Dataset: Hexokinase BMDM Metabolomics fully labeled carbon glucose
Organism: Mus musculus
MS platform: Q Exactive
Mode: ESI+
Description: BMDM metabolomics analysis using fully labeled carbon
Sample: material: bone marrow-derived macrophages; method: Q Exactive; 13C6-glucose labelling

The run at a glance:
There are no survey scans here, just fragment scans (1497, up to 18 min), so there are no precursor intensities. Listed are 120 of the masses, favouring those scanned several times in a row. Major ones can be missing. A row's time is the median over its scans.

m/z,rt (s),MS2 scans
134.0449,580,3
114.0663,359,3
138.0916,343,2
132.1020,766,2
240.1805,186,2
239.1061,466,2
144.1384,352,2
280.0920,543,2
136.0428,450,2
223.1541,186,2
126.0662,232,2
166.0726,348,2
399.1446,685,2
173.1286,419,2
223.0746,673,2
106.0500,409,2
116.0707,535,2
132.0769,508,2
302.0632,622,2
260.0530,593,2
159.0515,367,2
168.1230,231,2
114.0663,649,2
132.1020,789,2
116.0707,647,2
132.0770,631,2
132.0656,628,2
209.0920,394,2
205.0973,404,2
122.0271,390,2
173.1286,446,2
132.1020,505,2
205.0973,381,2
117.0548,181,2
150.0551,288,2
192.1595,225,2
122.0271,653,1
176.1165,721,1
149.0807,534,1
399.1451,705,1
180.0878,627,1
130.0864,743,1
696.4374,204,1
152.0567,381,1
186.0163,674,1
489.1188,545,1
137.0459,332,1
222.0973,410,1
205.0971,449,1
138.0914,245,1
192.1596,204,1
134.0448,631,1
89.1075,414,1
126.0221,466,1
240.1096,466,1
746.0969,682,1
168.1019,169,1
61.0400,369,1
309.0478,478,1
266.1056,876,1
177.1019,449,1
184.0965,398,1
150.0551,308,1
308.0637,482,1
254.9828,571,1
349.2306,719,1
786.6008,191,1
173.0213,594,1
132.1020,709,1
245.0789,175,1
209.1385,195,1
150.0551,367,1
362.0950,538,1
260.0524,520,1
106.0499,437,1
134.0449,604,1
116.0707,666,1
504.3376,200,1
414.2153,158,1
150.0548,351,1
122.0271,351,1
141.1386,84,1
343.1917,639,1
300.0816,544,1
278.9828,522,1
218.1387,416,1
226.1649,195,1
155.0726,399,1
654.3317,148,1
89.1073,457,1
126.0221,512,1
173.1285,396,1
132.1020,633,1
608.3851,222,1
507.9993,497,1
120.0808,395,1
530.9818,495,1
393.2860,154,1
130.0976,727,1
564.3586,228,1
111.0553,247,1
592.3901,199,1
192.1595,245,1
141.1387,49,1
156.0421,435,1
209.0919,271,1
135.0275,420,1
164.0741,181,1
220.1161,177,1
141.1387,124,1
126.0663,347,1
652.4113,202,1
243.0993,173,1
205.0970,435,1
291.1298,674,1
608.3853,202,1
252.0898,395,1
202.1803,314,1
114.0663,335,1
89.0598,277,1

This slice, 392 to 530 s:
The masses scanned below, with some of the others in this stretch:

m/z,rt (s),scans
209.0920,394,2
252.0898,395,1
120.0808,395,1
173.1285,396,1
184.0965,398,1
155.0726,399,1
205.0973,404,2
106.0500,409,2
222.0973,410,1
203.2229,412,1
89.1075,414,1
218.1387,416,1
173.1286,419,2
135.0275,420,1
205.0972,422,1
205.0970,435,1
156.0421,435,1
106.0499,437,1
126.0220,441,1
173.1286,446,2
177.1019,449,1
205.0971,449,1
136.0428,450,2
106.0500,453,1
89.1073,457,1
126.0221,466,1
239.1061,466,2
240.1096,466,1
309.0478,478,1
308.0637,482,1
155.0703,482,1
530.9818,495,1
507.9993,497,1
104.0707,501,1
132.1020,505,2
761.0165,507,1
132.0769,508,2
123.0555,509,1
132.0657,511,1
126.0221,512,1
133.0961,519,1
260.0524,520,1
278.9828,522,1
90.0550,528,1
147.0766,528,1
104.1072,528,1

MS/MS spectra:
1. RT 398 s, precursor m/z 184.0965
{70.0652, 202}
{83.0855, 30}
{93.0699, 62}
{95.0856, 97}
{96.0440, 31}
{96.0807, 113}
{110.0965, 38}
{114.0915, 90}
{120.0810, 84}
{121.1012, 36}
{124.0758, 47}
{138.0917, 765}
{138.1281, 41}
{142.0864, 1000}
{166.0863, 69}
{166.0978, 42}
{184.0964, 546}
Peaks explained: 142.0864 C7H12NO2+, 138.0917 C8H12NO+, 114.0915 C6H12NO+, 96.0807 C6H10N+, 95.0856 C7H11+, 70.0652 C4H8N+. Ion C9H14NO3+, likely [M+H]+ of C9H13NO3; structure open. Confidence 0.95.

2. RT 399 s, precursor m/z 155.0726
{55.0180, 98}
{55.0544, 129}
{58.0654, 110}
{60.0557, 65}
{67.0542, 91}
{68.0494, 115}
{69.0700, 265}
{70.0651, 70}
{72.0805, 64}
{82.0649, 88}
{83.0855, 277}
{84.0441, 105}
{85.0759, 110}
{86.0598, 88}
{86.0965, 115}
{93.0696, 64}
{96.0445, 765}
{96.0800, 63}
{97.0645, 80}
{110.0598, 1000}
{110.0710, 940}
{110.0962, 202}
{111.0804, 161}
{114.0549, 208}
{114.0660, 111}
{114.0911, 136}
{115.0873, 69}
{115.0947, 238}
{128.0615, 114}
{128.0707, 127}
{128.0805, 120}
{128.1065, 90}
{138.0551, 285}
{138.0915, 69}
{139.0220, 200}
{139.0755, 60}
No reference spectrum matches. No confident formula. Losses from the precursor: HCN to 128.0615.

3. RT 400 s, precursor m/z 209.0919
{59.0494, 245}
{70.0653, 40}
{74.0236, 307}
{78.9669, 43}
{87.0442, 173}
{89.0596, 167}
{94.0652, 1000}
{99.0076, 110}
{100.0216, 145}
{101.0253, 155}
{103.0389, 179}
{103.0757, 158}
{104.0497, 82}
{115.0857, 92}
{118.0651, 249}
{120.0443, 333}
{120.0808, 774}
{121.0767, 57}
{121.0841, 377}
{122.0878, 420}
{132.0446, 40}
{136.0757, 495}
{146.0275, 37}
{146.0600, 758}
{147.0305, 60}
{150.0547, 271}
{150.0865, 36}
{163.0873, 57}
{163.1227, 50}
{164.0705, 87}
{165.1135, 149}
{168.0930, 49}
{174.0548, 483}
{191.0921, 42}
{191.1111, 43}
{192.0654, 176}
Peaks explained: 174.0548 C10H8NO2+, 146.0600 C9H8NO+, 136.0757 C8H10NO+, 94.0652 C6H8N+. C10H12N2O3, [M+H]+: Kynurenine or an isomer (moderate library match). Nc1ccccc1C(=O)CC(N)C(=O)O. Class: Organic oxygen compounds / Organooxygen compounds.

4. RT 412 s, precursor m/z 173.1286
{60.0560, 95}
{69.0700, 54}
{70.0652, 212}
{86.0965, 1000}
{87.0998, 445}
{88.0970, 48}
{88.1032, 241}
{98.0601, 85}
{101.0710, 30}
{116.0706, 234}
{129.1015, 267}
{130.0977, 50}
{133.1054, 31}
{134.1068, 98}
Assigned ions: 129.1015 C6H13N2O+, 86.0965 C5H12N+. The ion is C8H17N2O2+. Confidence 0.98.

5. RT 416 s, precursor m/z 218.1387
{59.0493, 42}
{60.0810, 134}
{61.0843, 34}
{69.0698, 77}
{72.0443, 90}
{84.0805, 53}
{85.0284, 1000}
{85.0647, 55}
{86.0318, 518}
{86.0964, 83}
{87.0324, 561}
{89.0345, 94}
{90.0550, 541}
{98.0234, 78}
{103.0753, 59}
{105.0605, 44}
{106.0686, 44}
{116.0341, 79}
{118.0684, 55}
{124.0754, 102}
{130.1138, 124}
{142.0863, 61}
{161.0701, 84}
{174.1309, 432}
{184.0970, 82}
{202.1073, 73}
The ion is C10H20NO4+. Confidence 1.00.

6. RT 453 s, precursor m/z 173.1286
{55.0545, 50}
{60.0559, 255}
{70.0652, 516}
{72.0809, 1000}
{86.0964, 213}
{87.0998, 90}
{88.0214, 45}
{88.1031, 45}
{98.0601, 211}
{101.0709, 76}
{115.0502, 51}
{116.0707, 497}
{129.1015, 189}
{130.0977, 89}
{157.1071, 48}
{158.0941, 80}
Peaks explained: 129.1015 C6H13N2O+, 116.0707 C5H10NO2+, 98.0601 C5H8NO+, 86.0964 C5H12N+, 72.0809 C4H10N+, 70.0652 C4H8N+. The ion is C8H17N2O2+. Confidence 0.97.

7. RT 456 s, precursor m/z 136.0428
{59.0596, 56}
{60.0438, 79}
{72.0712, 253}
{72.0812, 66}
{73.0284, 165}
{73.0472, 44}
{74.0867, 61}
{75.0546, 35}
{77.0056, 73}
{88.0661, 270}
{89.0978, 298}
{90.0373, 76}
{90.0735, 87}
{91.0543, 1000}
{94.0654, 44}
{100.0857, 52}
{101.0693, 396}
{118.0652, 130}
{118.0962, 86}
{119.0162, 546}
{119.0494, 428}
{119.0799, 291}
Fragments: 119.0162 C4H7O2S+, 73.0284 C3H5O2+. Ion formula probably C4H10NO2S+.

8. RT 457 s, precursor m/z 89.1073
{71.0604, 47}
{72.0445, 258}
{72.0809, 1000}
Ion C4H13N2+, likely [M+H]+ of C4H12N2; structure open. Confidence 0.98. Likely class: Organonitrogen compounds.
Structure candidates for C4H12N2 [M+H]+, most likely first: Putrescine, NCCCCN, p=28% | N'-methylpropane-1,3-diamine, CNCCCN, p=4% | 1,1-Dimethylethylenediamine, CN(C)CCN, p=3% | not listed, p=65%

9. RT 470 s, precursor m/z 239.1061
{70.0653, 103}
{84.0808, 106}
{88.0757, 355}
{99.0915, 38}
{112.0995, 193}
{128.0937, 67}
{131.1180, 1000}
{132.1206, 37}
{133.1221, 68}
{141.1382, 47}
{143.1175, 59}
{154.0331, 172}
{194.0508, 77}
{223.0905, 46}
Assigned product ions: 131.1180 C6H15N2O+, 88.0757 C4H10NO+, 84.0808 C5H10N+. C8H18N2O4S, [M+H]+: 4-(2-Hydroxyethyl)-1-piperazineethanesulfonic acid or an isomer (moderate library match). O=S(=O)([O-])CCN1CC[NH+](CCO)CC1. Belongs to Organoheterocyclic compounds > Diazinanes.

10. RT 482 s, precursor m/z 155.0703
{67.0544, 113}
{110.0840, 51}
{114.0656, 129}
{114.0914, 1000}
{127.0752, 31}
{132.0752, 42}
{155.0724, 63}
Ion formula probably C8H11O3+. This spectrum alone may not be enough to confirm it. Some main peaks are unassigned, so the spectrum may be mixed.

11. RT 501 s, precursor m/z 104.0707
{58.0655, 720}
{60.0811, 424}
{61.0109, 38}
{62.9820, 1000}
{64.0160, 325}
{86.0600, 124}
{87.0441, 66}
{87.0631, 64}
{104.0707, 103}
Peaks explained: 60.0811 C3H10N+, 58.0655 C3H8N+. Ion C4H10NO2+, likely [M+H]+ of C4H9NO2; structure open.

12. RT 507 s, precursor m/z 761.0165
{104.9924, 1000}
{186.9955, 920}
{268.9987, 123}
Likely salt cluster ion: C18H27O18Na10+. Confidence 0.85.

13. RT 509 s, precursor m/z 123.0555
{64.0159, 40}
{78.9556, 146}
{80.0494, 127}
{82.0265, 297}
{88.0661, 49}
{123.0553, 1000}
The ion is C6H7N2O+.

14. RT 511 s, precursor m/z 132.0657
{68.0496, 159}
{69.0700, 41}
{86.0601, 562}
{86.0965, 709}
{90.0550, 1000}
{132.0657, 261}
Fragments: 90.0550 C3H8NO2+, 86.0601 C4H8NO+, 68.0496 C4H6N+. Likely N-acetylalanine, CC(=O)NC(C)C(=O)O (C5H9NO3, [M+H]+). Confidence 0.73. Likely class: Carboxylic acids and derivatives.
Structure candidates for C5H9NO3 [M+H]+, most likely first: N-acetylalanine, CC(=O)NC(C)C(=O)O, p=73% | not listed, p=27%

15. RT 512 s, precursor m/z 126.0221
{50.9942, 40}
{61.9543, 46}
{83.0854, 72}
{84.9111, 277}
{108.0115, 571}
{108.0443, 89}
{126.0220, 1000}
C2H7NO3S, seen as [M+H]+; assigned to Taurine, NCCS(=O)(=O)O. Confidence 0.91. Likely class: Organic sulfonic acids and derivatives.
Structure candidates for C2H7NO3S [M+H]+, most likely first: Taurine, NCCS(=O)(=O)O, p=91% | not listed, p=9%

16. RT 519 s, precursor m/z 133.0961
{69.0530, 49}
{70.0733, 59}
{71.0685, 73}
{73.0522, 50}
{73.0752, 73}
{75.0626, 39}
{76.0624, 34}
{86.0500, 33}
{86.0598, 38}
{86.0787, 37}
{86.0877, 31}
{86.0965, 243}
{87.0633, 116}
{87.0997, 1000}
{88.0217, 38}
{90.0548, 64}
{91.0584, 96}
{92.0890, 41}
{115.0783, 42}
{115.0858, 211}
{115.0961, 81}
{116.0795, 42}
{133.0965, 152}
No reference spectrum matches. No confident formula. Losses from the precursor: H2O to 115.0858. Low-mass fragments fit 90.0548 C3H8NO2+, 86.0965 C5H12N+.

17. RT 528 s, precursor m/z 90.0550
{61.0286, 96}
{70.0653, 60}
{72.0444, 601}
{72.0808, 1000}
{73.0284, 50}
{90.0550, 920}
Assigned product ions: 72.0444 C3H6NO+, 61.0286 C2H5O2+. Ion C3H8NO2+, likely [M+H]+ of C3H7NO2; structure open.

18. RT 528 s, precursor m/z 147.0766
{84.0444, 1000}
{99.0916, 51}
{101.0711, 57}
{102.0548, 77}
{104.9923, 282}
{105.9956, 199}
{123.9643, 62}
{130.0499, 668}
Assigned product ions: 130.0499 C5H8NO3+, 102.0548 C4H8NO2+, 84.0444 C4H6NO+. Tentatively Glutamine, NC(=O)CCC(N)C(=O)O or a related isomer (C5H10N2O3, [M+H]+). Confidence 0.55. Likely class: Carboxylic acids and derivatives.
Structure candidates for C5H10N2O3 [M+H]+, most likely first: Glutamine, NC(=O)CCC(N)C(=O)O, p=45% | not listed, p=55%

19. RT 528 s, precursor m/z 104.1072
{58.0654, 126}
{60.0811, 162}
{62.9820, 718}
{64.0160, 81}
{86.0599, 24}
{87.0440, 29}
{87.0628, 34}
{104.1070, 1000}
The ion is C5H14NO+.

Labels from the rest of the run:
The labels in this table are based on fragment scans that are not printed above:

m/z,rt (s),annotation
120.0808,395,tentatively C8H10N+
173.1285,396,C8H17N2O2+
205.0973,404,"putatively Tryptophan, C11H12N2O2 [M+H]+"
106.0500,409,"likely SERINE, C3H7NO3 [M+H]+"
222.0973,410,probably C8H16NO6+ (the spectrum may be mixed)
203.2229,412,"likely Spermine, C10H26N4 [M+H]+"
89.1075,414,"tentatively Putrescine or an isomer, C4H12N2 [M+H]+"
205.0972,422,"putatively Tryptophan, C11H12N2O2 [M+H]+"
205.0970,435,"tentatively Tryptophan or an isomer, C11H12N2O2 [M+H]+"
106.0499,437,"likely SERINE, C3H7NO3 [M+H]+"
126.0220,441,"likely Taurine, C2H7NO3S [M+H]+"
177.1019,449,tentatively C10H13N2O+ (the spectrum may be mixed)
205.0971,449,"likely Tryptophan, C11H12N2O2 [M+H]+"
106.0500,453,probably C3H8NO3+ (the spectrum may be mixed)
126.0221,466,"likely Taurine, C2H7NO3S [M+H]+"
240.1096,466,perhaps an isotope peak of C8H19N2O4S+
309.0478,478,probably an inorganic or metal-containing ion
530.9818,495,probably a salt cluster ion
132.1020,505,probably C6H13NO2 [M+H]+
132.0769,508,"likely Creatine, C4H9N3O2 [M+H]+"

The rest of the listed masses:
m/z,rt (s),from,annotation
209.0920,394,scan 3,"tentatively Kynurenine or an isomer, C10H12N2O3 [M+H]+"
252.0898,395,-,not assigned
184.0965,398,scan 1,probably C9H13NO3 [M+H]+
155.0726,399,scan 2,not assigned
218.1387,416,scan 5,C10H20NO4+
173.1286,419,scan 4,C8H17N2O2+
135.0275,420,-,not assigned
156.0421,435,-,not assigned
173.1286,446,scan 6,C8H17N2O2+
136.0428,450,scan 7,tentatively C4H10NO2S+
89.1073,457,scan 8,probably C4H12N2 [M+H]+
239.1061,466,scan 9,"tentatively 4-(2-Hydroxyethyl)-1-piperazineethanesulfonic acid or an isomer, C8H18N2O4S [M+H]+, usually a lab contaminant"
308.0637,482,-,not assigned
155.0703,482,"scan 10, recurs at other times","tentatively C8H11O3+ (the spectrum may be mixed) (perhaps background, or a peak's tail)"
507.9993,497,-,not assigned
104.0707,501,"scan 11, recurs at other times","probably C4H9NO2 [M+H]+ (perhaps background, or a peak's tail)"
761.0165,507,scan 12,probably a salt cluster ion
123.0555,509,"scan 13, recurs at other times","probably C6H7N2O+ (perhaps background, or a peak's tail)"
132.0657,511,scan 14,"likely N-acetylalanine, C5H9NO3 [M+H]+"
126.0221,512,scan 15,"Taurine, C2H7NO3S [M+H]+"
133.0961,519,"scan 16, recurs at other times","not assigned (perhaps background, or a peak's tail)"
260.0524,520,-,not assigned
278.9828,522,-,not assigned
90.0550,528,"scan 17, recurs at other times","probably C3H7NO2 [M+H]+ (perhaps background, or a peak's tail)"
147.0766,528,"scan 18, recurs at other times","tentatively Glutamine or an isomer, C5H10N2O3 [M+H]+ (perhaps background, or a peak's tail)"
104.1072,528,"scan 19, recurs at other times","probably C5H14NO+ (perhaps background, or a peak's tail)"